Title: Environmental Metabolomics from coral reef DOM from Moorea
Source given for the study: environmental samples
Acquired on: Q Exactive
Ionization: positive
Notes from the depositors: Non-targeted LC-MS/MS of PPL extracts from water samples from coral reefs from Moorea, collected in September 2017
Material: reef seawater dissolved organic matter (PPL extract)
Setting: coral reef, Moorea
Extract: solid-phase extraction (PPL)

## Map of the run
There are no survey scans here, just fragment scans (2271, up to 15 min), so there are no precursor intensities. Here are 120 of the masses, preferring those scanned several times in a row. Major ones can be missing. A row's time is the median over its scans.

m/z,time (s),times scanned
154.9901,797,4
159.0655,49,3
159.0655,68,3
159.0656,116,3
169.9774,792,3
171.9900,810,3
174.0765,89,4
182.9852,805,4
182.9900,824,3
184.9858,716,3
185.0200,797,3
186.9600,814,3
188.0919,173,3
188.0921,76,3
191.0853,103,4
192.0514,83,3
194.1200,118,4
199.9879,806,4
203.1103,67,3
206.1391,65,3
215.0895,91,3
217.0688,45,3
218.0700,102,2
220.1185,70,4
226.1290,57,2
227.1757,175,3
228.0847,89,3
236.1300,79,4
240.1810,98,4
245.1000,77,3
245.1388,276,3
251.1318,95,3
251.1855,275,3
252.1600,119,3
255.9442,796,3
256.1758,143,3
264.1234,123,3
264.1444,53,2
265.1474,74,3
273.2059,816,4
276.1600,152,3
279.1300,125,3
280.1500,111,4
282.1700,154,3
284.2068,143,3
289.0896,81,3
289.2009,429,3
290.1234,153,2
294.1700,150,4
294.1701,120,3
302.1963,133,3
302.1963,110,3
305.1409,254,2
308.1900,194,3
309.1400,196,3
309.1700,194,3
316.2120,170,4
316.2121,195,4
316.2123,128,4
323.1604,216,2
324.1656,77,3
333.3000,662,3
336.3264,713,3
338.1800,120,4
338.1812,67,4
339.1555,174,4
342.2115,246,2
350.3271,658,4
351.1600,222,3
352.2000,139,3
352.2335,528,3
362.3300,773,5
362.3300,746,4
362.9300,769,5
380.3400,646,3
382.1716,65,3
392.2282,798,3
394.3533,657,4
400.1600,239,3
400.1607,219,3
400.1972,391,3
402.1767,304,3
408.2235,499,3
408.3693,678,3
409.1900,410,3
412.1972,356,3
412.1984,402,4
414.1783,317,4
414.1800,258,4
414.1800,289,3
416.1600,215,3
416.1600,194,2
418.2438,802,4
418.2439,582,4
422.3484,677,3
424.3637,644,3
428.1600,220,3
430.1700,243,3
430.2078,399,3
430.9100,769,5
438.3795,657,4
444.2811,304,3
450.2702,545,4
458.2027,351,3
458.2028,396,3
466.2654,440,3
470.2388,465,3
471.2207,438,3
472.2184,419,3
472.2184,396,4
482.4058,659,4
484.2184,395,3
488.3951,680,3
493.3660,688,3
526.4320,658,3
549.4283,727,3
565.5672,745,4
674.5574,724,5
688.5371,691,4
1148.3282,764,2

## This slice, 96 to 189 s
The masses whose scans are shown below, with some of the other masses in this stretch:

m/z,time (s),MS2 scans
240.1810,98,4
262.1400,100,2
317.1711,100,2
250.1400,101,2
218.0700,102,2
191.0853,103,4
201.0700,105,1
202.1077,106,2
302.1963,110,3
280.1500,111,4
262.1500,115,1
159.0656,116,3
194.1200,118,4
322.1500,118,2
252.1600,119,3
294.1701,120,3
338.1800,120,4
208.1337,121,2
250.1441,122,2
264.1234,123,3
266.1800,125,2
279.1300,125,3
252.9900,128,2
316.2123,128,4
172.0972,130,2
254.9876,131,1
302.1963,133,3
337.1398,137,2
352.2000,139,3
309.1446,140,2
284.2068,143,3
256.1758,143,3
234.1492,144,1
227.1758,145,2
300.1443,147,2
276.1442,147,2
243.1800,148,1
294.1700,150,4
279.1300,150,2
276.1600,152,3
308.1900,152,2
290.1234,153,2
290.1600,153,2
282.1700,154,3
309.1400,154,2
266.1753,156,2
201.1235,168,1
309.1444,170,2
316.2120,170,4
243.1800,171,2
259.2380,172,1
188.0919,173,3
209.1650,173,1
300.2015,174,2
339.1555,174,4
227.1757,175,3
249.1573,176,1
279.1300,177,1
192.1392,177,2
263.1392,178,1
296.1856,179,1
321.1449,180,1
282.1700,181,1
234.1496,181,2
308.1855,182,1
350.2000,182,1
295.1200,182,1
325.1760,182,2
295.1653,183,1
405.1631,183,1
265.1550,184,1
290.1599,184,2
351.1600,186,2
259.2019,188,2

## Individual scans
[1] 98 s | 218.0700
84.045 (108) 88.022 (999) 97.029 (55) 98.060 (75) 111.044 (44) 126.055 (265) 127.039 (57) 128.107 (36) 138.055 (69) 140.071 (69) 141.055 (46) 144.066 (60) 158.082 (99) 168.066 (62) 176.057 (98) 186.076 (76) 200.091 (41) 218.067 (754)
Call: By mass alone: 140.071 C7H10NO2+, 138.055 C7H8NO2+, 126.055 C6H8NO2+, 98.060 C5H8NO+, 97.029 C5H5O2+, 84.045 C4H6NO+. Formula: undetermined. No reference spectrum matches.

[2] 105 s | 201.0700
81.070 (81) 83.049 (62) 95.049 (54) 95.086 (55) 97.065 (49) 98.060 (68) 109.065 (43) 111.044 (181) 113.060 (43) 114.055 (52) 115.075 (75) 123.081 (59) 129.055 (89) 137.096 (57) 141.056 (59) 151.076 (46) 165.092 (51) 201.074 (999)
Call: By mass alone: 151.076 C9H11O2+, 123.081 C8H11O+, 115.075 C6H11O2+, 114.055 C5H8NO2+, 113.060 C6H9O2+, 111.044 C6H7O2+, 109.065 C7H9O+, 98.060 C5H8NO+, 97.065 C6H9O+, 95.086 C7H11+, 95.049 C6H7O+, 83.049 C5H7O+, 81.070 C6H9+. Formula: undetermined. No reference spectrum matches.

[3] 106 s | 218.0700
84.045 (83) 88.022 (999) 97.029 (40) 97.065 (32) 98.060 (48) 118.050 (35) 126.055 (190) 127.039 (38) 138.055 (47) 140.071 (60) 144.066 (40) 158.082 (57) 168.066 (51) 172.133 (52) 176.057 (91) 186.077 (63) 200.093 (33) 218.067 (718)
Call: By mass alone: 140.071 C7H10NO2+, 126.055 C6H8NO2+, 84.045 C4H6NO+. Formula: undetermined. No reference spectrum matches.

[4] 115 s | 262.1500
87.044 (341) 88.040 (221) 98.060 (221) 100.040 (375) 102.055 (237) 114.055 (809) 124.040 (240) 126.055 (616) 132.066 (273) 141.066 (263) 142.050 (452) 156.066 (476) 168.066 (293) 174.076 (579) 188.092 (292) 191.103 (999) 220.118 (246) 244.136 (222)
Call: By mass alone: 141.066 C6H9N2O2+. Formula: undetermined. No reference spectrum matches.

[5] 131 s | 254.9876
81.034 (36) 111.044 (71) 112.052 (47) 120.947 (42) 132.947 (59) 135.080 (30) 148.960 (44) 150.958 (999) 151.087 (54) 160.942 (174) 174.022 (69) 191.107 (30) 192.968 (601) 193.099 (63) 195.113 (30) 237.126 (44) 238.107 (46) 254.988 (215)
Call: Formula: undetermined. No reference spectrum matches.

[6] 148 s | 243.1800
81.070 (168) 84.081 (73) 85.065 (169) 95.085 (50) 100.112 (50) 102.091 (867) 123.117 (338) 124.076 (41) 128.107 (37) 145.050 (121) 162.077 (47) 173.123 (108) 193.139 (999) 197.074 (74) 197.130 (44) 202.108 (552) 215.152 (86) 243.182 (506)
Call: By mass alone: 102.091 C5H12NO+, 84.081 C5H10N+. Formula: undetermined. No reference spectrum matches.

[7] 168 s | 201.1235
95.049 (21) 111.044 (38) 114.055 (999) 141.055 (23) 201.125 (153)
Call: Ion C9H17N2O3+, likely [M+H]+ of C9H16N2O3; structure open. Confidence 0.89. Likely class: Oxazinanes.
Peak formulas, by exact mass: 114.055 C5H8NO2+ (loss of C4H9NO); 201.125 precursor
Structure candidates for C9H16N2O3 [M+H]+, most likely first: 0.46 dimorpholin-4-ylmethanone, O=C(N1CCOCC1)N1CCOCC1; 0.54 other

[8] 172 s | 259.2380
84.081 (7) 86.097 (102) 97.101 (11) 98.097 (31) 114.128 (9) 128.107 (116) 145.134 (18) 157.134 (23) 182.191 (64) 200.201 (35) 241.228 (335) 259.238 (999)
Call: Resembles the [M+H]+ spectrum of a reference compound (CC(=O)NCCCCCNC(C)CO, m/z 203.1754); the precursor differs by +C4H8. That gives C14H30N2O2 ([M+H]+).
Peak formulas, by exact mass: 84.081 C5H10N+; 86.097 C5H12N+; 128.107 C7H14NO+; 145.134 C7H17N2O+; 182.191 C12H24N+ (loss of C2H7NO2); 200.201 C12H26NO+ (loss of C2H5NO); 241.228 C14H29N2O+ (loss of H2O); 259.238 precursor

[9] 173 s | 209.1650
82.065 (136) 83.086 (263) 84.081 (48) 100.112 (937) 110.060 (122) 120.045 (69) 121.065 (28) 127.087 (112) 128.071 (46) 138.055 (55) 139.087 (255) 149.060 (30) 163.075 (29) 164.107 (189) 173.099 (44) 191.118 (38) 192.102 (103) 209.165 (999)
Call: Ion formula C12H21N2O+; adduct and structure open. Confidence 0.96.
Peak formulas, by exact mass: 82.065 C5H8N+; 83.086 C6H11+; 84.081 C5H10N+; 100.112 C6H14N+; 110.060 C6H8NO+ (loss of C6H13N); 127.087 C6H11N2O+ (loss of C6H10); 139.087 C7H11N2O+ (loss of C5H10); 164.107 C10H14NO+ (loss of C2H7N); 209.165 precursor

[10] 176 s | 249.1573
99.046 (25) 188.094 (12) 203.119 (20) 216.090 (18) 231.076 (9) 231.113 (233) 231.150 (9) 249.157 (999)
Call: Ion formula C12H22N2NaO2+; adduct and structure open. This ion alone may not settle the call.

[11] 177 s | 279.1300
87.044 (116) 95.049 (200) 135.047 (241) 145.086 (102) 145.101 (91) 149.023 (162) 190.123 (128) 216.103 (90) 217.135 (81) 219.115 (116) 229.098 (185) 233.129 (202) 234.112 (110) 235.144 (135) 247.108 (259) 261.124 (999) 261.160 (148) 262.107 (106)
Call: By mass alone: 145.086 C7H13O3+, 95.049 C6H7O+, 87.044 C4H7O2+. Formula: undetermined. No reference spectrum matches.

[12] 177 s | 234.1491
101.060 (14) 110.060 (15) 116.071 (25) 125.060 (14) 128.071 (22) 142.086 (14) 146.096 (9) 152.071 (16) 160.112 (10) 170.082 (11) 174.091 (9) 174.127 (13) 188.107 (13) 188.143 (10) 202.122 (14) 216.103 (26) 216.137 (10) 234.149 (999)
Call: Ion formula C14H20NO2+; adduct and structure open. Confidence 0.99.
Peak formulas, by exact mass: 101.060 C5H9O2+; 110.060 C6H8NO+; 116.071 C5H10NO2+; 125.060 C7H9O2+; 128.071 C6H10NO2+; 142.086 C7H12NO2+ (loss of C7H8); 146.096 C10H12N+ (loss of C4H8O2); 152.071 C8H10NO2+ (loss of C6H10); 160.112 C11H14N+ (loss of C3H6O2); 174.091 C11H12NO+ (loss of C3H8O); 174.127 C12H16N+ (loss of C2H4O2); 188.107 C12H14NO+ (loss of C2H6O); 188.143 C13H18N+ (loss of CH2O2); 202.122 C13H16NO+ (loss of CH4O); 234.149 precursor

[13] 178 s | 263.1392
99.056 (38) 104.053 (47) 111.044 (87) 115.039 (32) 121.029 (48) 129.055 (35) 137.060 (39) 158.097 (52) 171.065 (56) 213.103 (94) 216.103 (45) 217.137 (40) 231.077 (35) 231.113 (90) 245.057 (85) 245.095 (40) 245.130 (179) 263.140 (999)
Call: Ion formula C14H19N2O3+; adduct and structure open. Confidence 1.00.
Peak formulas, by exact mass: 99.056 C4H7N2O+; 111.044 C6H7O2+; 115.039 C5H7O3+; 121.029 C7H5O2+; 129.055 C6H9O3+; 137.060 C8H9O2+; 158.097 C11H12N+; 213.103 C13H13N2O+; 216.103 C13H14NO2+ (loss of CH5NO); 231.113 C13H15N2O2+ (loss of CH4O); 245.130 C14H17N2O2+ (loss of H2O); 263.140 precursor

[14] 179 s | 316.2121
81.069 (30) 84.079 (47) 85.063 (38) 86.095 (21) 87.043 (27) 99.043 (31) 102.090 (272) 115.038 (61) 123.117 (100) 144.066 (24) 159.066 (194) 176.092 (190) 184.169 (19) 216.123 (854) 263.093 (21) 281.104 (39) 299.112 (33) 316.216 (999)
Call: By mass alone: 159.066 C7H11O4+, 123.117 C9H15+. Formula: undetermined. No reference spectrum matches.

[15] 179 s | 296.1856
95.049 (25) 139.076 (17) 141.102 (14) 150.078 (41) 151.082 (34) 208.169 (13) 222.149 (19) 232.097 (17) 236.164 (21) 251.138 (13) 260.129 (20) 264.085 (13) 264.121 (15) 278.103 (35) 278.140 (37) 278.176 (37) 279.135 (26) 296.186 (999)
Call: Ion formula probably C16H26NO4+. A better scan would help confirm this.

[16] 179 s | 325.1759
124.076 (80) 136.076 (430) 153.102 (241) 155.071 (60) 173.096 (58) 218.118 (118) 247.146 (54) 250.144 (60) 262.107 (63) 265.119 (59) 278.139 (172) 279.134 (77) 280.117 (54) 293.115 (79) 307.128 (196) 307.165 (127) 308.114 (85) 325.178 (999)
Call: Precursor loses H2O to 307.165, C2H7N to 280.117, C2H6O to 279.134, C2H5NO2 to 250.144. By mass alone: 155.071 C8H11O3+, 153.102 C8H13N2O+, 136.076 C8H10NO+, 124.076 C7H10NO+. Formula: undetermined. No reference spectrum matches.

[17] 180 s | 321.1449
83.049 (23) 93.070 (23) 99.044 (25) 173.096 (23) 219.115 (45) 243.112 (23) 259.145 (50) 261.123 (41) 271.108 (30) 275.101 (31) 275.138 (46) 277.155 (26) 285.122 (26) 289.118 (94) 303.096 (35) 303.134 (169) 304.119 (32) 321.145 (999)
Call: Ion formula C16H21N2O5+; adduct and structure open. Confidence 1.00.
Peak formulas, by exact mass: 83.049 C5H7O+; 93.070 C7H9+; 99.044 C5H7O2+; 173.096 C12H13O+; 259.145 C15H19N2O2+ (loss of CH2O3); 261.123 C14H17N2O3+ (loss of C2H4O2); 271.108 C15H15N2O3+; 275.138 C15H19N2O3+ (loss of CH2O2); 277.155 C15H21N2O3+ (loss of CO2); 289.118 C15H17N2O4+ (loss of CH4O); 303.134 C16H19N2O4+ (loss of H2O); 304.119 C16H18NO5+ (loss of NH3); 321.145 precursor

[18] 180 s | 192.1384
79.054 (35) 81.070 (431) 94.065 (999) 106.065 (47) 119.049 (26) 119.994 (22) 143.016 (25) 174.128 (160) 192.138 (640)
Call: Ion C12H18NO+, likely [M+H]+ of C12H17NO; structure open. Confidence 0.97.
Peak formulas, by exact mass: 81.070 C6H9+; 94.065 C6H8N+ (loss of C6H10O); 106.065 C7H8N+ (loss of C5H10O); 174.128 C12H16N+ (loss of H2O); 192.138 precursor

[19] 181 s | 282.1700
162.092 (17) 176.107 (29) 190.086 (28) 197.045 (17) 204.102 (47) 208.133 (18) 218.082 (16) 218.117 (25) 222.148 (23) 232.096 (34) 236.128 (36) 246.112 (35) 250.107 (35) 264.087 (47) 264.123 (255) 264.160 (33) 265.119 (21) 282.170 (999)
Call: Ion C15H24NO4+, likely [M+H]+ of C15H23NO4; structure open.

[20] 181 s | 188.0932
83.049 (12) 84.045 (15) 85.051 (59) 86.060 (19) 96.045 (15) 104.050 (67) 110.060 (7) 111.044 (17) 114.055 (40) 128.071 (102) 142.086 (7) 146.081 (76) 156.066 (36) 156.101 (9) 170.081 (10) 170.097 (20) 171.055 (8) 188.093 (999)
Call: By mass alone: 170.081 C8H12NO3+, 156.066 C7H10NO3+, 146.081 C6H12NO3+, 142.086 C7H12NO2+, 128.071 C6H10NO2+, 114.055 C5H8NO2+, 111.044 C6H7O2+, 110.060 C6H8NO+, 96.045 C5H6NO+, 86.060 C4H8NO+, 84.045 C4H6NO+, 83.049 C5H7O+. Formula: undetermined. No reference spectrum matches.

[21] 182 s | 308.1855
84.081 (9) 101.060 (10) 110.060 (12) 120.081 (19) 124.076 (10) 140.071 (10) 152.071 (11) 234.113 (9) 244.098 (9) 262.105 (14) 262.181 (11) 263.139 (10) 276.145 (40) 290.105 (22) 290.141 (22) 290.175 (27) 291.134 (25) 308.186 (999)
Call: Ion formula probably C17H26NO4+. Confidence 0.57.
Peak formulas, by exact mass: 84.081 C5H10N+; 101.060 C5H9O2+; 110.060 C6H8NO+; 120.081 C8H10N+; 124.076 C7H10NO+; 140.071 C7H10NO2+; 152.071 C8H10NO2+; 234.113 C13H16NO3+ (loss of C4H10O); 262.181 C16H24NO2+ (loss of CH2O2); 290.175 C17H24NO3+ (loss of H2O); 308.186 precursor

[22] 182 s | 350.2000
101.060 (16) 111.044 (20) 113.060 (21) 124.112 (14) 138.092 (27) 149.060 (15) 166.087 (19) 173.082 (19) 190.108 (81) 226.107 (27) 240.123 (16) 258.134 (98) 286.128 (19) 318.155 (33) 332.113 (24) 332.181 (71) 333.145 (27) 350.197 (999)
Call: By mass alone: 173.082 C9H9N4+, 138.092 C8H12NO+, 124.112 C8H14N+, 113.060 C6H9O2+, 111.044 C6H7O2+, 101.060 C5H9O2+. Formula: undetermined. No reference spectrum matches.

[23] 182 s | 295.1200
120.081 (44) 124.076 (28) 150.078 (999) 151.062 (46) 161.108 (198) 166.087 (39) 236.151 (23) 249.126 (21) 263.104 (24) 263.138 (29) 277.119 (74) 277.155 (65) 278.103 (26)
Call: By mass alone: 161.108 C10H13N2+, 150.078 C6H8N5+. Formula: undetermined. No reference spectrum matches.

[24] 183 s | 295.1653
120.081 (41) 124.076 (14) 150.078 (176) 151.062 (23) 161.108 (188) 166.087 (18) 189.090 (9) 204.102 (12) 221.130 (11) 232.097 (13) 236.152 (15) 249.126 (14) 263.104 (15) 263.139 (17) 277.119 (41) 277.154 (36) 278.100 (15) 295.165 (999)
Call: Ion formula probably C15H23N2O4+. Confidence 0.88.
Peak formulas, by exact mass: 120.081 C8H10N+; 124.076 C7H10NO+; 161.108 C10H13N2+; 166.087 C9H12NO2+; 204.102 C12H14NO2+ (loss of C3H9NO2); 232.097 C13H14NO3+; 263.139 C14H19N2O3+ (loss of CH4O); 277.154 C15H21N2O3+ (loss of H2O); 295.165 precursor

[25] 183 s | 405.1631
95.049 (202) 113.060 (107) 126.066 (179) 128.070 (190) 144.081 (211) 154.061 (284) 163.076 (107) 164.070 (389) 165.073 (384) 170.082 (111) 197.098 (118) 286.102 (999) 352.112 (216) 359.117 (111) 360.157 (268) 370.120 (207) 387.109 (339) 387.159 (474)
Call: By mass alone: 170.082 C8H12NO3+, 154.061 C6H8N3O2+, 144.081 C10H10N+, 128.070 C6H10NO2+, 126.066 C5H8N3O+, 113.060 C6H9O2+, 95.049 C6H7O+. Formula: undetermined. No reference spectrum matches.

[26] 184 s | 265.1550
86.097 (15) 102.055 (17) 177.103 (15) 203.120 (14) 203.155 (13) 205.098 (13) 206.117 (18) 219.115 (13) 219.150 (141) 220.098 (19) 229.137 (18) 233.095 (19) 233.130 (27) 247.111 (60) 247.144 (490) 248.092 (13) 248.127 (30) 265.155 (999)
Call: Ion formula C14H21N2O3+; adduct and structure open. Confidence 1.00.
Peak formulas, by exact mass: 219.150 C13H19N2O+ (loss of CH2O2); 247.144 C14H19N2O2+ (loss of H2O); 265.155 precursor

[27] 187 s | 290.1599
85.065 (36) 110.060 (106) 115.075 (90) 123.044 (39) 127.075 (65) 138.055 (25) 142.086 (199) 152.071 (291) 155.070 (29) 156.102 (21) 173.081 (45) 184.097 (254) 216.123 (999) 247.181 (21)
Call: Ion formula probably C13H24NO6+. Confidence 0.64.
Peak formulas, by exact mass: 110.060 C6H8NO+; 115.075 C6H11O2+; 127.075 C7H11O2+; 142.086 C7H12NO2+; 152.071 C8H10NO2+; 173.081 C8H13O4+; 184.097 C9H14NO3+; 216.123 C10H18NO4+ (loss of C3H6O2)

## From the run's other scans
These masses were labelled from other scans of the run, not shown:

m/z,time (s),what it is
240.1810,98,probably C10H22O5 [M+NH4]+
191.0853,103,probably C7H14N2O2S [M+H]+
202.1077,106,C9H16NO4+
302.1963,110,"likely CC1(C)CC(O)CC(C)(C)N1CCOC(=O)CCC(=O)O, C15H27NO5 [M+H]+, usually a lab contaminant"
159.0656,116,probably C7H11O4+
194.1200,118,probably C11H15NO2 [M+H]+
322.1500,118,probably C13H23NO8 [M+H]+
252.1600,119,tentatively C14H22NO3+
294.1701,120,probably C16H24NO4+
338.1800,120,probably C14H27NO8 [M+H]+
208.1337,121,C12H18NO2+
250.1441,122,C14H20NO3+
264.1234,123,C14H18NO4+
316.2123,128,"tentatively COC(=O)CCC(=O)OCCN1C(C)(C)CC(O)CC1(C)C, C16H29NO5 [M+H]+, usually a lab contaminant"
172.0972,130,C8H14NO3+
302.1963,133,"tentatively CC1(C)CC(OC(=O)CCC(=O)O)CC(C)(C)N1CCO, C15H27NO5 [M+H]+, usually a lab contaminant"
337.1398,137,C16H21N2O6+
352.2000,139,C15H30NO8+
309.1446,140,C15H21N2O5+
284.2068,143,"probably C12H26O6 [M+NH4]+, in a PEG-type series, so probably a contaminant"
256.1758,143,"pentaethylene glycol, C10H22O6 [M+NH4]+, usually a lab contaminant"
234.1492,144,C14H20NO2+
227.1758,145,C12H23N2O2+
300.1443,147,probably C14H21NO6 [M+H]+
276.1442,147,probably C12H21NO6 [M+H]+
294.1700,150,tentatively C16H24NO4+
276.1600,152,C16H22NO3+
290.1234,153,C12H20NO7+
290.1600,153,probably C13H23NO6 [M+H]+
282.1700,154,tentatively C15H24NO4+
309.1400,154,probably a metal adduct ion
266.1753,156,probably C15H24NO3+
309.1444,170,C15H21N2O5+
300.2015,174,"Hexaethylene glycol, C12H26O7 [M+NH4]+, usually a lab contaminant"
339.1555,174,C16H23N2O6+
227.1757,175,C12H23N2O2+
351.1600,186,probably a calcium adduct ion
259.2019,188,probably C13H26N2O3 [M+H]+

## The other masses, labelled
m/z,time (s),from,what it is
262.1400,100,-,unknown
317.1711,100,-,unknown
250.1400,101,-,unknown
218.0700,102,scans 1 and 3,unknown
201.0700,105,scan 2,unknown
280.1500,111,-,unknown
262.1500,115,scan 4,unknown
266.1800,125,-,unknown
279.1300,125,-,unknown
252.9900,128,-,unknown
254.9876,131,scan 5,unknown
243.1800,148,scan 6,unknown
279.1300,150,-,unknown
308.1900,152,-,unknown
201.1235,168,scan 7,probably C9H16N2O3 [M+H]+
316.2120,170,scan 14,unknown
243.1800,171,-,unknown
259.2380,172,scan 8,probably C14H30N2O2 [M+H]+
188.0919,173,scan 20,unknown
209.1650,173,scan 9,C12H21N2O+
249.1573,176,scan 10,probably C12H22N2NaO2+
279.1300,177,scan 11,unknown
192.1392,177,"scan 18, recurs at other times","probably C12H17NO [M+H]+ (perhaps background, or a peak's tail)"
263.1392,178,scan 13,C14H19N2O3+
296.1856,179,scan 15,tentatively C16H26NO4+
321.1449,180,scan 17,C16H21N2O5+
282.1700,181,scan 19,probably C15H23NO4 [M+H]+
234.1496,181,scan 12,C14H20NO2+
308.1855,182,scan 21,tentatively C17H26NO4+
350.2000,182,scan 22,unknown
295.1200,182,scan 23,unknown
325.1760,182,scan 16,unknown
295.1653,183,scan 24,tentatively C15H23N2O4+
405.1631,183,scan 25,unknown
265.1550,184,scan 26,C14H21N2O3+
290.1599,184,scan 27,tentatively C13H24NO6+